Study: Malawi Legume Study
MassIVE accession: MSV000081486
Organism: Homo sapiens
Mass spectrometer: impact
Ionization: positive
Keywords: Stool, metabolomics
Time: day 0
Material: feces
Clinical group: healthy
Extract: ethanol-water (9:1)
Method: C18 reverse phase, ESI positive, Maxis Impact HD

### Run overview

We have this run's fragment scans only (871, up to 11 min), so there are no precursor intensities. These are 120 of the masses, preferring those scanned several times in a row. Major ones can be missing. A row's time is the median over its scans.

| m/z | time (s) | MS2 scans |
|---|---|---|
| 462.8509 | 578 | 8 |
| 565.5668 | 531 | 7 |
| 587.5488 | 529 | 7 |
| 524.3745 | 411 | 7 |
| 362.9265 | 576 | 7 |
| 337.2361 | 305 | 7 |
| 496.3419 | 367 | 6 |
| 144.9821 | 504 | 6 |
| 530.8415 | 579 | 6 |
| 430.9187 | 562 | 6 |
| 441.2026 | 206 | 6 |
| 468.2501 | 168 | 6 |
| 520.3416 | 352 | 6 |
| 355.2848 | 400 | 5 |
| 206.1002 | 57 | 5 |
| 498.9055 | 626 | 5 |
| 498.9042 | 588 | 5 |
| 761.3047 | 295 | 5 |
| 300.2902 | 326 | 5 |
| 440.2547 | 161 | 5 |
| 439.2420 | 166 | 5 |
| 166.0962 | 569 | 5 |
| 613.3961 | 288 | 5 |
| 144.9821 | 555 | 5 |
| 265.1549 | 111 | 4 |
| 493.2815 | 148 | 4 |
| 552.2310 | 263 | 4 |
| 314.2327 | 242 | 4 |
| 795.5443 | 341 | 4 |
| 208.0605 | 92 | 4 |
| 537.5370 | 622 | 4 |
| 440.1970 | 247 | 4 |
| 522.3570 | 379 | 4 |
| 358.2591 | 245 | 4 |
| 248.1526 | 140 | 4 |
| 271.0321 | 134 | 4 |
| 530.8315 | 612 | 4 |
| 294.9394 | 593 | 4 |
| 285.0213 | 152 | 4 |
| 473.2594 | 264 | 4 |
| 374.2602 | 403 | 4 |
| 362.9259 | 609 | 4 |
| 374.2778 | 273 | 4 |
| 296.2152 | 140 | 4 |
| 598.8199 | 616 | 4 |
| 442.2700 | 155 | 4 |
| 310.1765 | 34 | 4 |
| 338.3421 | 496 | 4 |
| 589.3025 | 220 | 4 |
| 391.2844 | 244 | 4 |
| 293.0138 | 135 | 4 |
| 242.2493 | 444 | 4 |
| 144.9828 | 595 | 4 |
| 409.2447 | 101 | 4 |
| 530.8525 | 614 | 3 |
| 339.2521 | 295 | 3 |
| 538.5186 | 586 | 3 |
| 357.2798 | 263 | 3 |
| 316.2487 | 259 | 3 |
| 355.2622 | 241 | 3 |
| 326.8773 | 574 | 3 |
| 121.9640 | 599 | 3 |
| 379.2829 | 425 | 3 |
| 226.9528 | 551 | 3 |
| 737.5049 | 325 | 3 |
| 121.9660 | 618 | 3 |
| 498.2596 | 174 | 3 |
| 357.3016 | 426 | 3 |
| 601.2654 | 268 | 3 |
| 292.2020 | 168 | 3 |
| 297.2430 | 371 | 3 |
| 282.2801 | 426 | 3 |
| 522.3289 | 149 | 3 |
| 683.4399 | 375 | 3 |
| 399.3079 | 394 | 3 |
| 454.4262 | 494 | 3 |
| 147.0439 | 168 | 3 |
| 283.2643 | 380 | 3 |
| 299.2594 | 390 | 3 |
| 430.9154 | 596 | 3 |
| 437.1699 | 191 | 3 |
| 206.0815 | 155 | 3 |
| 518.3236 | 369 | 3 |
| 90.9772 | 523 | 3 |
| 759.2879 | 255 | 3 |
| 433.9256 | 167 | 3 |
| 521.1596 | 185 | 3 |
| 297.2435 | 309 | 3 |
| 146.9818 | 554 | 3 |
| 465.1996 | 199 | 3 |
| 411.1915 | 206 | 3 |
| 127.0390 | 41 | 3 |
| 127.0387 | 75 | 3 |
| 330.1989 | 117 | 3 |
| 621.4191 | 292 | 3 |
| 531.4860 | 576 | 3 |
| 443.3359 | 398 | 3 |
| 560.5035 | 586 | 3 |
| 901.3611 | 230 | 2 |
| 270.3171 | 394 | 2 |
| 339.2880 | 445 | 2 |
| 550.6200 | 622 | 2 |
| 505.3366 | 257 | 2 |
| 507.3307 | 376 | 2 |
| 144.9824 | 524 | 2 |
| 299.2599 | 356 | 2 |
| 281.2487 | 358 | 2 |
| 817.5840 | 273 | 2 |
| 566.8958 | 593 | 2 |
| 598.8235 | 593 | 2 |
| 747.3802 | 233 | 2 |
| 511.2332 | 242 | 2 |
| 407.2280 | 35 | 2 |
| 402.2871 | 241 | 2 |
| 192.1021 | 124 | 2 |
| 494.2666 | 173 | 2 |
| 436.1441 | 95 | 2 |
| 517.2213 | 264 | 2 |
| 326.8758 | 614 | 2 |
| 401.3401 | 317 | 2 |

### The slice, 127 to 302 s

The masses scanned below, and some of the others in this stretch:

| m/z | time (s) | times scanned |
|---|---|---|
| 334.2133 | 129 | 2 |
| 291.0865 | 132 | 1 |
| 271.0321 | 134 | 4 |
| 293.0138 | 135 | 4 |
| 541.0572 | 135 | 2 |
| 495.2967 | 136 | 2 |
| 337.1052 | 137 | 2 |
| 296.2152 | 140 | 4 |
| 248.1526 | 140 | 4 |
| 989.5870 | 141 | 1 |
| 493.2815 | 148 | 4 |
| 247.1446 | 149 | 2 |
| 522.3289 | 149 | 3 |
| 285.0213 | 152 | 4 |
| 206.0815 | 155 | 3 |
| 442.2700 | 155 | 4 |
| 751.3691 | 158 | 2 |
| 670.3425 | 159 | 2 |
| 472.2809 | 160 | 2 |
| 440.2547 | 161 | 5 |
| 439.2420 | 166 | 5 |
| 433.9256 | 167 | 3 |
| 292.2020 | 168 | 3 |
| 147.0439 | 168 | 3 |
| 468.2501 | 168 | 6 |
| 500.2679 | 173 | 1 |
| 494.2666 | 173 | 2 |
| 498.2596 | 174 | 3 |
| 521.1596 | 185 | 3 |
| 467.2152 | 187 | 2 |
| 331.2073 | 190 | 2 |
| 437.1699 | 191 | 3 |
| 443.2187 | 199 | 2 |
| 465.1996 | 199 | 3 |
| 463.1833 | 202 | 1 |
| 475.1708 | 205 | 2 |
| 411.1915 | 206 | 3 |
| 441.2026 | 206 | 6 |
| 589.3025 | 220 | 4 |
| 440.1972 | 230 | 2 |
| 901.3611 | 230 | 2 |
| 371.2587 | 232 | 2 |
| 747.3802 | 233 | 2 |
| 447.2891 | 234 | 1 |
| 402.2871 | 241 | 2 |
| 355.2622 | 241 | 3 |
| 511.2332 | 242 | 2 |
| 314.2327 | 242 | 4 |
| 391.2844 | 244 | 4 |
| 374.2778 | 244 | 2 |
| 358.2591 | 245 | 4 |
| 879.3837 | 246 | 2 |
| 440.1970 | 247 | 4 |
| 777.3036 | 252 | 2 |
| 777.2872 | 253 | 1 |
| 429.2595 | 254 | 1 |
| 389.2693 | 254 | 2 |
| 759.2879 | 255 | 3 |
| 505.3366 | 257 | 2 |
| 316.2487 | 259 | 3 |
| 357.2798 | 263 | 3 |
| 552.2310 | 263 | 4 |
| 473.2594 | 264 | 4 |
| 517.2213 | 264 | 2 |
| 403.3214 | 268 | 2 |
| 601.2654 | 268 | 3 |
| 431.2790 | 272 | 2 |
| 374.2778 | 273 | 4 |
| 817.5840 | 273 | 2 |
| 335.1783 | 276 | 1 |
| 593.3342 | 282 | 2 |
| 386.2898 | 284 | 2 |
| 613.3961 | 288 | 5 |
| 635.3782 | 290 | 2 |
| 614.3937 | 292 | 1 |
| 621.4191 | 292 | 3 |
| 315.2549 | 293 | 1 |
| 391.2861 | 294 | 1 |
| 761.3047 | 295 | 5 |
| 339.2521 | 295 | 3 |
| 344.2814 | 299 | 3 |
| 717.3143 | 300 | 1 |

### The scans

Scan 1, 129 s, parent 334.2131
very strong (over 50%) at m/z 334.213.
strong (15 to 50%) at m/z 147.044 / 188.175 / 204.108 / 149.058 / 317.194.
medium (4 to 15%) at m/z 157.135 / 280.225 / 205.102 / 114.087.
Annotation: Likely formula C18H27N3O3 ([M+H]+, ion C18H28N3O3+).

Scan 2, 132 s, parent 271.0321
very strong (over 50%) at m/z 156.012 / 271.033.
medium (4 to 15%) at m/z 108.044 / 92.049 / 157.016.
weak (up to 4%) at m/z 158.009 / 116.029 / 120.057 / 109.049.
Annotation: [M+H]+ of sulfamethizole (C9H10N4O2S2); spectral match. Cc1nnc(NS(=O)(=O)c2ccc(N)cc2)s1.
Peak assignments: 92.049 C6H6N+ loss of C3H5N3O2S2; 108.044 C6H6NO+ loss of C3H5N3OS2; 116.029 C3H6N3S+ loss of C6H5NO2S; 156.012 C6H6NO2S+ loss of C3H5N3S; 158.009 C6H8NS2+ loss of C3H3N3O2; 271.033 precursor

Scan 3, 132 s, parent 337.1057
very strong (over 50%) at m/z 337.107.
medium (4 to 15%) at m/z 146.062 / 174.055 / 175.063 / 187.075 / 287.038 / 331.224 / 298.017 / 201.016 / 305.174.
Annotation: Ion formula C18H18NaO5+; adduct and structure open. This ion alone may not settle the call.

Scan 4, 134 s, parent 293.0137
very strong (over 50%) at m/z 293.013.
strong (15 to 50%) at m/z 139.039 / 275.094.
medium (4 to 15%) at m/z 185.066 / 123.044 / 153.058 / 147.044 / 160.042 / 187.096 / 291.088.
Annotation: Appears at about the same time as scan 2, and together they fit one molecule, C9H10N4O2S2, as [M+H]+ there and [M+Na]+ here. So this ion is probably C9H10N4NaO2S2+.

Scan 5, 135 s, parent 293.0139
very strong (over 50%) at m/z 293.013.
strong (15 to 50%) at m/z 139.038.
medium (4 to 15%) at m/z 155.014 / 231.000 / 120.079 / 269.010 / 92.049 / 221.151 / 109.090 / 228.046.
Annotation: Appears at about the same time as scan 2, and together they fit one molecule, C9H10N4O2S2, as [M+H]+ there and [M+Na]+ here. [M+Na]+ of C9H10N4O2S2; probably sulfamethizole, Cc1nnc(NS(=O)(=O)c2ccc(N)cc2)s1 or a near isomer. Class: Benzene and substituted derivatives. This scan alone may not settle the call.
Peak assignments: 92.049 C6H6N+; 155.014 C5H8NaO2S+ loss of C4H2N4S; 293.013 precursor
Structure candidates for C9H10N4O2S2 [M+Na]+, most likely first: sulfamethizole, Cc1nnc(NS(=O)(=O)c2ccc(N)cc2)s1, p=0.24; none of these, p=0.76

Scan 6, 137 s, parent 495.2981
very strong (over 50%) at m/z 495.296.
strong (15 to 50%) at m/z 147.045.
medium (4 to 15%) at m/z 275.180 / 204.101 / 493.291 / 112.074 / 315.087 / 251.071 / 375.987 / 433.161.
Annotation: Ion formula C28H39N4O4+; adduct and structure open. This scan alone may not settle the call.

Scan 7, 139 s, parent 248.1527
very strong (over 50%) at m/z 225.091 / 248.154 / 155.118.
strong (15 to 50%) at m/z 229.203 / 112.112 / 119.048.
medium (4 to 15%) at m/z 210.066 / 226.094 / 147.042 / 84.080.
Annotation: Fragments with one fitting formula: 112.112 C7H14N+, 84.080 C5H10N+.

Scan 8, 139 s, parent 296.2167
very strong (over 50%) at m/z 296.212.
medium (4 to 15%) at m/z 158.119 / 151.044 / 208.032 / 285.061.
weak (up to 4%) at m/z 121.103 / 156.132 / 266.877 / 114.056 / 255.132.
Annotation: No annotation.

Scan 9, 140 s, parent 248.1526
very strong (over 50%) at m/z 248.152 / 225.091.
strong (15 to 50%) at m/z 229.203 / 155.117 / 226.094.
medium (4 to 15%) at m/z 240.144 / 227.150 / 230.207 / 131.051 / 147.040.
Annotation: No confident match or formula.

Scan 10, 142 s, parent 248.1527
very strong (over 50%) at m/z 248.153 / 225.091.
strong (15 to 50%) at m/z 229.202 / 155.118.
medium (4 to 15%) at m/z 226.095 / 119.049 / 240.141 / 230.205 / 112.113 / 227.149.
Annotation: Fragments with one fitting formula: 112.113 C7H14N+.

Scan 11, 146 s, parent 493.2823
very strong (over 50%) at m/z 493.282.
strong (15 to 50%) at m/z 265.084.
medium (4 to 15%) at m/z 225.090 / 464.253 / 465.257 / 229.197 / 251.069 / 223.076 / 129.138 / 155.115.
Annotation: Tentatively O=C1C2c3cc(ccc3OC2c2ccc(O)cc2)C2CC(O)=NCCCN1CCCCNCCCN2 or a related isomer (C28H36N4O4, [M+H]+). This scan alone may not settle the call.
Peak assignments: 129.138 C7H17N2+; 223.076 C15H11O2+; 229.197 C17H25+; 464.253 C27H34N3O4+ loss of CH3N; 493.282 precursor
Structure candidates for C28H36N4O4 [M+H]+, most likely first: O=C1C2c3cc(ccc3OC2c2ccc(O)cc2)C2CC(O)=NCCCN1CCCCNCCCN2, p=0.34; O=C1CC2NCCCNCCCCN(CCCN1)C(=O)C1c3c(cccc32)OC1c1ccc(O)cc1, p=0.10; O=C1CC2NCCCNCCCCN(CCCN1)C(=O)C=Cc1ccc(O)c(c1)Oc1ccc2cc1, p=0.05; none of these, p=0.51

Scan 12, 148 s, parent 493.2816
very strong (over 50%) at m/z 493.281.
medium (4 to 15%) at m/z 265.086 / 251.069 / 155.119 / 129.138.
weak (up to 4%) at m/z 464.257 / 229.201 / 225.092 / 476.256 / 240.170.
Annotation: Tentatively O=C1C2c3cc(ccc3OC2c2ccc(O)cc2)C2CC(O)=NCCCN1CCCCNCCCN2 or a related isomer (C28H36N4O4, [M+H]+). This scan alone may not settle the call.
Peak assignments: 129.138 C7H17N2+; 155.119 C8H15N2O+; 225.092 C15H13O2+; 229.201 C11H25N4O+; 240.170 C12H22N3O2+; 251.069 C16H11O3+; 265.086 C17H13O3+; 464.257 C27H34N3O4+ loss of CH3N; 476.256 C28H34N3O4+ loss of NH3; 493.281 precursor
Structure candidates for C28H36N4O4 [M+H]+, most likely first: O=C1C2c3cc(ccc3OC2c2ccc(O)cc2)C2CC(O)=NCCCN1CCCCNCCCN2, p=0.34; O=C1CC2NCCCNCCCCN(CCCN1)C(=O)C1c3c(cccc32)OC1c1ccc(O)cc1, p=0.10; O=C1CC2NCCCNCCCCN(CCCN1)C(=O)C=Cc1ccc(O)c(c1)Oc1ccc2cc1, p=0.05; none of these, p=0.51

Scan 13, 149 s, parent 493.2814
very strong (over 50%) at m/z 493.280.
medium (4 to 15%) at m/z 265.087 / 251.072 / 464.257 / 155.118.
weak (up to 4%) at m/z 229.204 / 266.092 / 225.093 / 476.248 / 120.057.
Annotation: Likely formula C28H36N4O4 ([M+H]+, ion C28H37N4O4+).
Peak assignments: 120.057 C6H6N3+; 155.118 C8H15N2O+; 251.072 C16H11O3+; 265.087 C17H13O3+; 464.257 C27H34N3O4+ loss of CH3N; 493.280 precursor
Structure candidates for C28H36N4O4 [M+H]+, most likely first: O=C1C2c3cc(ccc3OC2c2ccc(O)cc2)C2CC(O)=NCCCN1CCCCNCCCN2, p=0.27; O=C1CC2NCCCNCCCCN(CCCN1)C(=O)C=Cc1ccc(O)c(c1)Oc1ccc2cc1, p=0.15; O=C1CC2NCCCNCCCCN(CCCN1)C(=O)C1c3c(cccc32)OC1c1ccc(O)cc1, p=0.14; none of these, p=0.44

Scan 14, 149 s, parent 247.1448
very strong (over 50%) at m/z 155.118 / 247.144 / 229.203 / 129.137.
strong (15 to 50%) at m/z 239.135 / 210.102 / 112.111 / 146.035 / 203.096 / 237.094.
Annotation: Tentative composition C14H19N2O2+. This scan alone may not settle the call.

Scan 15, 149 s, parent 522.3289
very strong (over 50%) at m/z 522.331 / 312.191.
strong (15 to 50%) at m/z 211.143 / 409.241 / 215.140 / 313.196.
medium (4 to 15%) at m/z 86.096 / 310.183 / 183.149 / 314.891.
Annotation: Likely formula C26H43N5O6 ([M+H]+, ion C26H44N5O6+). This scan alone may not settle the call.
Peak assignments: 86.096 C5H12N+; 183.149 C10H19N2O+; 215.140 C10H19N2O3+; 312.191 C15H26N3O4+; 522.331 precursor
Structure candidates for C26H43N5O6 [M+H]+, most likely first: CCC(C)C(N)C(=O)N1CCCC1C(=O)N1CCCC1C(=O)N1CCCC1C(=O)NC(C(=O)O)C(C)C (in silico), p=0.08; CC(C)CC(N)C(=O)N1CCCC1C(=O)N1CCCC1C(=O)N1CCCC1C(=O)NC(C(=O)O)C(C)C (in silico), p=0.07; none of these, p=0.85

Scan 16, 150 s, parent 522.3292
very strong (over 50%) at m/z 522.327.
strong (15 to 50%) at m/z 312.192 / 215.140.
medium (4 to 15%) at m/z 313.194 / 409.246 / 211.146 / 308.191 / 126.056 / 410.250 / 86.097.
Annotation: Likely formula C26H43N5O6 ([M+H]+, ion C26H44N5O6+). This scan alone may not settle the call.
Peak assignments: 86.097 C5H12N+; 126.056 C6H8NO2+; 215.140 C10H19N2O3+; 308.191 C11H26N5O5+; 312.192 C15H26N3O4+; 522.327 precursor
Structure candidates for C26H43N5O6 [M+H]+, most likely first: CCC(C)C(N)C(=O)N1CCCC1C(=O)N1CCCC1C(=O)N1CCCC1C(=O)NC(C(=O)O)C(C)C (in silico), p=0.08; CC(C)CC(N)C(=O)N1CCCC1C(=O)N1CCCC1C(=O)N1CCCC1C(=O)NC(C(=O)O)C(C)C (in silico), p=0.07; none of these, p=0.85

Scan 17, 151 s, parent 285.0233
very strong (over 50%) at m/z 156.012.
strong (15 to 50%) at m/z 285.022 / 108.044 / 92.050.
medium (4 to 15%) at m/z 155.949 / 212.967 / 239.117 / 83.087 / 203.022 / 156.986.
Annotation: [M+H]+ of C10H9ClN4O2S, probably Sulfachloropyridazine, Nc1ccc(S(=O)(=O)Nc2ccc(Cl)nn2)cc1. Class: Benzene and substituted derivatives. This scan alone may not settle the call.
Peak assignments: 92.050 C6H6N+ loss of C4H4ClN3O2S; 108.044 C6H6NO+ loss of C4H4ClN3OS; 156.012 C6H6NO2S+ loss of C4H4ClN3; 285.022 precursor
Structure candidates for C10H9ClN4O2S [M+H]+, most likely first: Sulfachloropyridazine, Nc1ccc(S(=O)(=O)Nc2ccc(Cl)nn2)cc1, p=0.70; Sulfaclozine, Nc1ccc(S(=O)(=O)Nc2cncc(Cl)n2)cc1, p=0.16; sulfachlorpyrazine, Nc1ccc(S(=O)(=O)Nc2cnc(Cl)cn2)cc1, p=0.03; none of these, p=0.11

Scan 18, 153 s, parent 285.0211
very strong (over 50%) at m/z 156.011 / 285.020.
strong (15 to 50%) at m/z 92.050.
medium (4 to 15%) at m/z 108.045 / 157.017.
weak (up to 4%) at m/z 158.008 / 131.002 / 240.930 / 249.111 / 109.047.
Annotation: [M+H]+ of C10H9ClN4O2S, probably Sulfachloropyridazine, Nc1ccc(S(=O)(=O)Nc2ccc(Cl)nn2)cc1. Class: Benzene and substituted derivatives.
Peak assignments: 92.050 C6H6N+ loss of C4H4ClN3O2S; 108.045 C6H6NO+ loss of C4H4ClN3OS; 156.011 C6H6NO2S+ loss of C4H4ClN3; 285.020 precursor
Structure candidates for C10H9ClN4O2S [M+H]+, most likely first: Sulfachloropyridazine, Nc1ccc(S(=O)(=O)Nc2ccc(Cl)nn2)cc1, p=0.88; Sulfaclozine, Nc1ccc(S(=O)(=O)Nc2cncc(Cl)n2)cc1, p=0.04; none of these, p=0.08

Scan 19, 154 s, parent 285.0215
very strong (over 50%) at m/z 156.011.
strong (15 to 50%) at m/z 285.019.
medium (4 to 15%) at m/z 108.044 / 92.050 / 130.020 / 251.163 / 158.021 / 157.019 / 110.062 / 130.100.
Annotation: [M+H]+ of C10H9ClN4O2S, probably Sulfachloropyridazine, Nc1ccc(S(=O)(=O)Nc2ccc(Cl)nn2)cc1.
Peak assignments: 92.050 C6H6N+ loss of C4H4ClN3O2S; 108.044 C6H6NO+ loss of C4H4ClN3OS; 156.011 C6H6NO2S+ loss of C4H4ClN3; 157.019 C4H5N4OS+ loss of C6H5ClO; 285.019 precursor
Structure candidates for C10H9ClN4O2S [M+H]+, most likely first: Sulfachloropyridazine, Nc1ccc(S(=O)(=O)Nc2ccc(Cl)nn2)cc1, p=0.84; Sulfaclozine, Nc1ccc(S(=O)(=O)Nc2cncc(Cl)n2)cc1, p=0.04; none of these, p=0.12

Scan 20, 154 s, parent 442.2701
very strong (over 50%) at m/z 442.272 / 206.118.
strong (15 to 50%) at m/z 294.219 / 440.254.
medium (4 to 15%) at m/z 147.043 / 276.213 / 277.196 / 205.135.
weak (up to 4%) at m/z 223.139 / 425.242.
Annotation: Likely formula C25H35N3O4 ([M+H]+, ion C25H36N3O4+).
Peak assignments: 147.043 C9H7O2+; 205.135 C12H17N2O+; 206.118 C12H16NO2+; 277.196 C21H25+ loss of C4H11N3O4; 425.242 C25H33N2O4+ loss of NH3; 442.272 precursor
Structure candidates for C25H35N3O4 [M+H]+, most likely first: NCCCCN(CCCNC(=O)CCc1ccc(O)cc1)C(=O)CCc1ccc(O)cc1 (in silico), p=0.11; O=C(CCc1ccc(O)cc1)NCCCCNCCCNC(=O)CCc1ccc(O)cc1 (in silico), p=0.05; none of these, p=0.84

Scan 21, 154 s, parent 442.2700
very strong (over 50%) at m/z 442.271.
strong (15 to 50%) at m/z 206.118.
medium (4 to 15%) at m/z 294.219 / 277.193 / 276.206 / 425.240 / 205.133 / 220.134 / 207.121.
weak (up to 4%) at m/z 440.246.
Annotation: Likely formula C25H35N3O4 ([M+H]+, ion C25H36N3O4+). Class: Phenols.
Peak assignments: 205.133 C12H17N2O+; 206.118 C12H16NO2+; 220.134 C13H18NO2+; 276.206 C16H26N3O+ loss of C9H10O3; 277.193 C16H25N2O2+ loss of C9H11NO2; 294.219 C16H28N3O2+ loss of C9H8O2; 442.271 precursor
Structure candidates for C25H35N3O4 [M+H]+, most likely first: NCCCCN(CCCNC(=O)CCc1ccc(O)cc1)C(=O)CCc1ccc(O)cc1 (in silico), p=0.11; O=C(CCc1ccc(O)cc1)NCCCCNCCCNC(=O)CCc1ccc(O)cc1 (in silico), p=0.05; none of these, p=0.84

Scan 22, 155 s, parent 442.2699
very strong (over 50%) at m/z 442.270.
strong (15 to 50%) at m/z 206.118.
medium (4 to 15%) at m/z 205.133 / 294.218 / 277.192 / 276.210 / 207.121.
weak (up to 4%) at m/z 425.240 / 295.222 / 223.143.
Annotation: Likely formula C25H35N3O4 ([M+H]+, ion C25H36N3O4+).
Peak assignments: 205.133 C12H17N2O+; 206.118 C12H16NO2+; 223.143 C12H19N2O2+; 277.192 C16H25N2O2+ loss of C9H11NO2; 294.218 C16H28N3O2+ loss of C9H8O2; 442.270 precursor
Structure candidates for C25H35N3O4 [M+H]+, most likely first: NCCCCN(CCCNC(=O)CCc1ccc(O)cc1)C(=O)CCc1ccc(O)cc1 (in silico), p=0.11; O=C(CCc1ccc(O)cc1)NCCCCNCCCNC(=O)CCc1ccc(O)cc1 (in silico), p=0.05; none of these, p=0.84

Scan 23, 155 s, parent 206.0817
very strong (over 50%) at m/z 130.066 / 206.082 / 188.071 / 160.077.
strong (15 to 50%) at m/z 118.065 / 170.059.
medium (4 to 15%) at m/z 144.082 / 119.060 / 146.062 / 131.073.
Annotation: [M+H]+ of C11H11NO3, probably Indolelactic acid, O=C(O)C(O)Cc1c[nH]c2ccccc12.
Peak assignments: 118.065 C8H8N+ loss of C3H4O3; 130.066 C9H8N+ indolylmethyl (quinolinium); 144.082 C10H10N+ loss of CH2O3; 170.059 C11H8NO+ loss of 2 H2O; 188.071 C11H10NO2+ loss of H2O; 206.082 precursor
Structure candidates for C11H11NO3 [M+H]+, most likely first: Indolelactic acid, O=C(O)C(O)Cc1c[nH]c2ccccc12, p=0.87; none of these, p=0.13

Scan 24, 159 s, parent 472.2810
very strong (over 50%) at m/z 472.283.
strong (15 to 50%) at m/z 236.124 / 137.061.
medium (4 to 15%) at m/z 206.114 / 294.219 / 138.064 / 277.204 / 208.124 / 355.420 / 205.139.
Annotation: Likely formula C26H37N3O5 ([M+H]+, ion C26H38N3O5+). This scan alone may not settle the call.
Peak assignments: 206.114 C7H16N3O4+; 236.124 C8H18N3O5+; 472.283 precursor

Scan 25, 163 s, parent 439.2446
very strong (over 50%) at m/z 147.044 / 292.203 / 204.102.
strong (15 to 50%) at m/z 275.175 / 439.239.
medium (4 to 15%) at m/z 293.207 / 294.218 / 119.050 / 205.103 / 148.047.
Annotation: Tentatively Dicoumaroyl Spermidine, O=C(C=Cc1ccc(O)cc1)NCCCCNCCCNC(=O)C=Cc1ccc(O)cc1 or a related isomer (C25H31N3O4, [M+H]+). What was isolated is the M+1 isotope of that ion.

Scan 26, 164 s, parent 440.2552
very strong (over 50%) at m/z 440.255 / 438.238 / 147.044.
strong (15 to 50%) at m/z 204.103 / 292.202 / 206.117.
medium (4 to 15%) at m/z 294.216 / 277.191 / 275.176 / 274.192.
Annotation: Likely formula C25H33N3O4 ([M+H]+, ion C25H34N3O4+).
Peak assignments: 147.044 C9H7O2+; 204.103 C12H14NO2+; 206.117 C12H16NO2+; 274.192 C16H24N3O+ loss of C9H10O3; 275.176 C16H23N2O2+ loss of C9H11NO2; 277.191 C16H25N2O2+ loss of C9H9NO2; 292.202 C16H26N3O2+ loss of C9H8O2; 294.216 C16H28N3O2+ loss of C9H6O2; 440.255 precursor

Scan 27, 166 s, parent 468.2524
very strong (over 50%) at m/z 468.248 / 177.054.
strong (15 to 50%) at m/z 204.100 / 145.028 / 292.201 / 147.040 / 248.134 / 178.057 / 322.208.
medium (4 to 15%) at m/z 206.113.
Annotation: Likely formula C26H33N3O5 ([M+H]+, ion C26H34N3O5+).
Peak assignments: 145.028 C9H5O2+; 147.040 C4H7N2O4+; 177.054 C10H9O3+; 206.113 C7H16N3O4+; 292.201 C16H26N3O2+ loss of C10H8O3; 468.248 precursor
Structure candidates for C26H33N3O5 [M+H]+, most likely first: COc1cc(C=CC(=O)NCCCCNCCCNC(=O)C=Cc2ccc(O)cc2)ccc1O, p=0.15; COc1cc(C=CC(=O)N(CCCN)CCCCNC(=O)C=Cc2ccc(O)cc2)ccc1O, p=0.04; COc1cc(C=CC(=O)N(CCCCN)CCCNC(=O)C=Cc2ccc(O)cc2)ccc1O, p=0.04; COc1cc(C=CC(=O)NCCCCNCCCNC(=O)C=Cc2cccc(O)c2)ccc1O (in silico), p=0.03; none of these, p=0.74

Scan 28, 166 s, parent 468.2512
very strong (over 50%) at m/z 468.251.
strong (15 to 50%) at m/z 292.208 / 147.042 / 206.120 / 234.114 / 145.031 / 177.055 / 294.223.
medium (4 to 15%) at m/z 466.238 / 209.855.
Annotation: Likely formula C26H33N3O5 ([M+H]+, ion C26H34N3O5+). This scan alone may not settle the call.
Peak assignments: 177.055 C10H9O3+; 234.114 C13H16NO3+; 292.208 C21H26N+ loss of C5H8N2O5; 294.223 C21H28N+ loss of C5H6N2O5; 468.251 precursor
Structure candidates for C26H33N3O5 [M+H]+, most likely first: COc1cc(C=CC(=O)N(CCCCN)CCCNC(=O)C=Cc2ccc(O)cc2)ccc1O, p=0.08; COc1cc(C=CC(=O)NCCCN(CCCCN)C(=O)C=Cc2ccc(O)cc2)ccc1O, p=0.06; COc1cc(C=CC(=O)NCCCNCCCCNC(=O)C=Cc2ccc(O)cc2)ccc1O, p=0.06; COc1cc(C=CC(=O)NCCCCNCCCNC(=O)C=Cc2ccc(O)cc2)ccc1O, p=0.05; none of these, p=0.75

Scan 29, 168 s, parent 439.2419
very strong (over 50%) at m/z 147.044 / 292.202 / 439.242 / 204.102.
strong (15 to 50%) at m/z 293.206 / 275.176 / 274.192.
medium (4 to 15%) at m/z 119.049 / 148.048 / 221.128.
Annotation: [M+H]+ of C25H31N3O4; probably Dicoumaroyl Spermidine, O=C(C=Cc1ccc(O)cc1)NCCCCNCCCNC(=O)C=Cc1ccc(O)cc1 or a near isomer. What was isolated is the M+1 isotope of that ion.

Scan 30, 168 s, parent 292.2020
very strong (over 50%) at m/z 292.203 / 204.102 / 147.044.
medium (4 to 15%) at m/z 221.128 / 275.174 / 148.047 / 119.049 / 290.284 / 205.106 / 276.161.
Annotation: Tentative composition C16H26N3O2+. May be an in-source fragment.
Peak assignments: 119.049 C8H7O+ loss of C8H19N3O; 147.044 C9H7O2+ loss of C7H19N3; 204.102 C12H14NO2+ loss of C4H12N2; 221.128 C12H17N2O2+ loss of C4H9N; 275.174 C16H23N2O2+ loss of NH3; 292.203 precursor

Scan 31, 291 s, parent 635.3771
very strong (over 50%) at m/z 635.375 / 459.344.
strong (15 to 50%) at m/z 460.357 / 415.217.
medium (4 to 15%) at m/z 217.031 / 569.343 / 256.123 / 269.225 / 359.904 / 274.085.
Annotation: Likely formula C33H56O10 ([M+Na]+, ion C33H56NaO10+). This scan alone may not settle the call.
Peak assignments: 217.031 C6H10NaO7+; 459.344 C27H48NaO4+ loss of C6H8O6; 635.375 precursor

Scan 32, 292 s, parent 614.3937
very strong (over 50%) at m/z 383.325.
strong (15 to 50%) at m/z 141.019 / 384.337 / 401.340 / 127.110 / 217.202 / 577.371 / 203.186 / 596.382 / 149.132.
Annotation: Tentative composition C33H57O10+. What was isolated is the M+1 isotope of that ion.

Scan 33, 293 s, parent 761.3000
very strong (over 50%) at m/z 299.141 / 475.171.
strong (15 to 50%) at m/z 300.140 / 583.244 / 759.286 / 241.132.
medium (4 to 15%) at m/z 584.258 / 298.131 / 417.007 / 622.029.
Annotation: Likely formula C39H44N4O12 ([M+H]+, ion C39H45N4O12+). This scan alone may not settle the call.
Peak assignments: 241.132 C15H17N2O+; 299.141 C17H19N2O3+
Structure candidates for C39H44N4O12 [M+H]+, most likely first: Bilirubin glucuronide, C=CC1=C(C)C(=Cc2[nH]c(Cc3[nH]c(C=C4NC(=O)C(C)=C4C=C)c(C)c3CCC(=O)O)c(CCC(=O)OC3OC(C(=O)O)C(O)C(O)C3O)c2C)NC1=O, p=0.16; mono(glucosyluronic acid)bilirubin, C=CC1=C(C)C(=Cc2[nH]c(Cc3[nH]c(C=C4NC(=O)C(C)=C4C=C)c(C)c3CCC(=O)OC3OC(C(=O)O)C(O)C(O)C3O)c(CCC(=O)O)c2C)NC1=O, p=0.10; C=CC1=C(C)C(=Cc2[nH]c(Cc3[nH]c(C=C4NC(=O)C(C)=C4C=C)c(C)c3CCC(=O)O)c(CCC(=O)OC3C(O)OC(C(=O)O)C(O)C3O)c2C)NC1=O, p=0.05; C=CC1=C(C)C(=CC2=NC(Cc3[nH]c(C=C4NC(=O)C(C)=C4C=C)c(C)c3CCC(=O)OC3OC(C(=O)O)C(O)C(O)C3O)C(CCC(=O)O)=C2C)NC1=O, p=0.03; C=CC1=C(C)C(=Cc2[nH]c(Cc3[nH]c(C=C4NC(=O)C(C)=C4C=C)c(C)c3CCC(=O)OC3C(O)C(O)OC(C(=O)O)C3O)c(CCC(=O)O)c2C)NC1=O, p=0.03; none of these, p=0.63

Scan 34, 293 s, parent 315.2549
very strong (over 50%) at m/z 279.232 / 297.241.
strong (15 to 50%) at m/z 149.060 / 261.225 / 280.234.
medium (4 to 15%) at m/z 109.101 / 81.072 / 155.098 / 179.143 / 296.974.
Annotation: Likely formula C18H34O4 ([M+H]+, ion C18H35O4+).
Peak assignments: 109.101 C8H13+; 279.232 C18H31O2+ loss of 2 H2O; 297.241 C18H33O3+ loss of H2O

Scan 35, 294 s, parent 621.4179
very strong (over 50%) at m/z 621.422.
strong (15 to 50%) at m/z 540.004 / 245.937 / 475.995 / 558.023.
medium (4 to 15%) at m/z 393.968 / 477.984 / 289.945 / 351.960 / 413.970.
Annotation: Ion formula C30H62NaO11+; adduct and structure open. This ion alone may not settle the call. Some main peaks are unassigned, so the spectrum may be mixed.

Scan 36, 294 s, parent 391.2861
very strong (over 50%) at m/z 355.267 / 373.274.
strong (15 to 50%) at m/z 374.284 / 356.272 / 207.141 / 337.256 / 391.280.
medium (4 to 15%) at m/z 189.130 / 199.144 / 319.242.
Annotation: Ion formula C24H39O4+; adduct and structure open.

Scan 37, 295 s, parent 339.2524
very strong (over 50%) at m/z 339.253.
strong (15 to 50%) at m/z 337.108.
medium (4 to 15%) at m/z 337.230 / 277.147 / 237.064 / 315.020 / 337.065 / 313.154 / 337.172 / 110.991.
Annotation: Tentative composition C18H36NaO4+. This scan alone may not settle the call.

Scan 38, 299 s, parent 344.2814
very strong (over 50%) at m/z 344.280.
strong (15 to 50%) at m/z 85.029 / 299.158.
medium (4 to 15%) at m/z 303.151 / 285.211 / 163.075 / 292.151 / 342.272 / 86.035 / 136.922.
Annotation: Tentative composition C19H38NO4+.

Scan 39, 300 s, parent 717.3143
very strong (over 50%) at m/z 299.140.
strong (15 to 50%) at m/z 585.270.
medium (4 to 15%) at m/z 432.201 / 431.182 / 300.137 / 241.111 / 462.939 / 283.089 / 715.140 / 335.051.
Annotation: Tentative composition C38H45N4O10+.
Peak assignments: 299.140 C17H19N2O3+
Structure candidates for C38H44N4O10 [M+H]+, most likely first: C=CC1=C(C)C(=Cc2[nH]c(Cc3[nH]c(C=C4NC(=O)C(C)=C4C=C)c(C)c3CCC(=O)O)c(CCC(=O)OC3OCC(O)C(O)C3O)c2C)NC1=O, p=0.39; none of these, p=0.61

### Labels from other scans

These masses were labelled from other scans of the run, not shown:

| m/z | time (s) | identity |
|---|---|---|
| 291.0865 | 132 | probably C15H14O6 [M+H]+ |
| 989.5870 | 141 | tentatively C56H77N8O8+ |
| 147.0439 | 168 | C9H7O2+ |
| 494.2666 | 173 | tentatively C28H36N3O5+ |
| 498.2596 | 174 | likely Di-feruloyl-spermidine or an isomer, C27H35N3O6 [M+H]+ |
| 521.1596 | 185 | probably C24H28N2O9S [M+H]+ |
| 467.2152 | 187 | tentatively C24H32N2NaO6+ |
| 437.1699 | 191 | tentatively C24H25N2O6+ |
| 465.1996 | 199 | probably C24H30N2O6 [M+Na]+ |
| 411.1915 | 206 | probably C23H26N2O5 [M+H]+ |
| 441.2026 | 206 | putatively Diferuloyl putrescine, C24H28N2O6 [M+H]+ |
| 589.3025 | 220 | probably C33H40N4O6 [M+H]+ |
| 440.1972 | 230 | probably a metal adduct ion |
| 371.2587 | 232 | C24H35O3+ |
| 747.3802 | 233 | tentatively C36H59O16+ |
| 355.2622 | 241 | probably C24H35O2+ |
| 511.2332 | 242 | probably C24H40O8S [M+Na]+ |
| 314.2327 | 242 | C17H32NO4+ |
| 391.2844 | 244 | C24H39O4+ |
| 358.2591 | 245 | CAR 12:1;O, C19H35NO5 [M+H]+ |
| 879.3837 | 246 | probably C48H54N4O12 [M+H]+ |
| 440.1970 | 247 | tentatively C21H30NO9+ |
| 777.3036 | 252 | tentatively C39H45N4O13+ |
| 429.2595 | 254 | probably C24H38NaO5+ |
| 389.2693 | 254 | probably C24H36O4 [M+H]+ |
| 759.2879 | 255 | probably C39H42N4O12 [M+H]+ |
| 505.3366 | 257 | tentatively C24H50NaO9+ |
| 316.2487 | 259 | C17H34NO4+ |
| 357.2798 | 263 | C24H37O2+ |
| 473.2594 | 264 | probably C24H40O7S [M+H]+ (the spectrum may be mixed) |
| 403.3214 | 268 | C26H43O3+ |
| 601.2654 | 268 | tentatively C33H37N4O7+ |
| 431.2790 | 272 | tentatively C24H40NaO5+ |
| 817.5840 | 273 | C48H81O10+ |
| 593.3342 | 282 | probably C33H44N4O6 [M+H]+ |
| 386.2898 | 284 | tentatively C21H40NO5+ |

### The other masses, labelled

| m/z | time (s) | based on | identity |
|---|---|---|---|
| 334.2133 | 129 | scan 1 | probably C18H27N3O3 [M+H]+ |
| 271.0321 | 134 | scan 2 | putatively sulfamethizole, C9H10N4O2S2 [M+H]+, often an added standard |
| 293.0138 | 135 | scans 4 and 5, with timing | probably [M+Na]+ of the molecule that gives 271.0321 (putatively sulfamethizole), often an added standard |
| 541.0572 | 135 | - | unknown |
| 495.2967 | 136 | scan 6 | probably C28H39N4O4+ |
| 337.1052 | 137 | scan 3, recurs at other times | probably C18H18NaO5+ (perhaps background, or a peak's tail) |
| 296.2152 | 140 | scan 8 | unknown |
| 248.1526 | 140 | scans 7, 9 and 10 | unknown |
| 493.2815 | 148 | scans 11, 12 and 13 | tentatively O=C1C2c3cc(ccc3OC2c2ccc(O)cc2)C2CC(O)=NCCCN1CCCCNCCCN2 or an isomer, C28H36N4O4 [M+H]+ |
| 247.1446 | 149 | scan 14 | tentatively C14H19N2O2+ |
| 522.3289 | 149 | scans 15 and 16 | probably C26H43N5O6 [M+H]+ |
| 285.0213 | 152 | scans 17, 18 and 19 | likely Sulfachloropyridazine, C10H9ClN4O2S [M+H]+, often an added standard |
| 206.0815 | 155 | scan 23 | likely Indolelactic acid, C11H11NO3 [M+H]+ |
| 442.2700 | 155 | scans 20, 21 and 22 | probably C25H35N3O4 [M+H]+ |
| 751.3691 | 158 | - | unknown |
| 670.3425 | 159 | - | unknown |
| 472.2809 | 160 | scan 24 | probably C26H37N3O5 [M+H]+ |
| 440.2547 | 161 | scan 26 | probably C25H33N3O4 [M+H]+ |
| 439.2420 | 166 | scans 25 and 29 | perhaps an isotope peak of C25H32N3O4+ |
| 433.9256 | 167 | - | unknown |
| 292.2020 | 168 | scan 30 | tentatively C16H26N3O2+ |
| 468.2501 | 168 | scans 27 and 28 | probably C26H33N3O5 [M+H]+ |
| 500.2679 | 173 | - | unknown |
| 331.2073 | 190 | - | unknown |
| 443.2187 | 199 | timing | probably [M+H]+ of the molecule that gives 465.1996 (C24H30N2O6) |
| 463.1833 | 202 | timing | probably [M+Na]+ of the molecule that gives 441.2026 (putatively Diferuloyl putrescine) |
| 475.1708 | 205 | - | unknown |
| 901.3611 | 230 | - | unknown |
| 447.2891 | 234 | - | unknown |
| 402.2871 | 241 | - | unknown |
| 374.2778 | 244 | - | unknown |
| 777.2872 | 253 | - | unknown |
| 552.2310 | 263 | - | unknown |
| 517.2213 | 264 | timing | probably [M+2Na-H]+ of the molecule that gives 473.2594 (C24H40O7S) |
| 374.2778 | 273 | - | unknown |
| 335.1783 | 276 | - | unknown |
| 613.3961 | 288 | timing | probably [M+H]+ of the molecule that gives 635.3782 (C33H56O10) |
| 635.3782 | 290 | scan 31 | probably C33H56O10 [M+Na]+ |
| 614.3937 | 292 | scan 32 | perhaps an isotope peak of C33H57O10+ |
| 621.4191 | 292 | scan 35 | probably C30H62NaO11+ (the spectrum may be mixed) |
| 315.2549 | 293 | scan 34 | probably C18H34O4 [M+H]+ |
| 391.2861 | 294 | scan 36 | probably C24H39O4+ |
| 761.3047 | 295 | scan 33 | probably C39H44N4O12 [M+H]+ |
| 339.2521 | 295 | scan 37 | tentatively C18H36NaO4+ |
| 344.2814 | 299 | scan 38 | tentatively C19H38NO4+ |
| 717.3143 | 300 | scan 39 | tentatively C38H45N4O10+ |

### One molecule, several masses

- At 134 s, 2 masses probably come from one molecule, putatively sulfamethizole (C9H10N4O2S2), often an added standard: 271.0321 [M+H]+ and 293.0138 [M+Na]+.
- At 199 s, 2 masses probably come from one molecule, C24H30N2O6: 465.1996 [M+Na]+ and 443.2187 [M+H]+.
- At 206 s, 2 masses probably come from one molecule, putatively Diferuloyl putrescine (C24H28N2O6): 441.2026 [M+H]+ and 463.1833 [M+Na]+.
- At 264 s, 2 masses probably come from one molecule, C24H40O7S: 473.2594 [M+H]+ and 517.2213 [M+2Na-H]+.
- At 290 s, 2 masses probably come from one molecule, C33H56O10: 635.3782 [M+Na]+ and 613.3961 [M+H]+.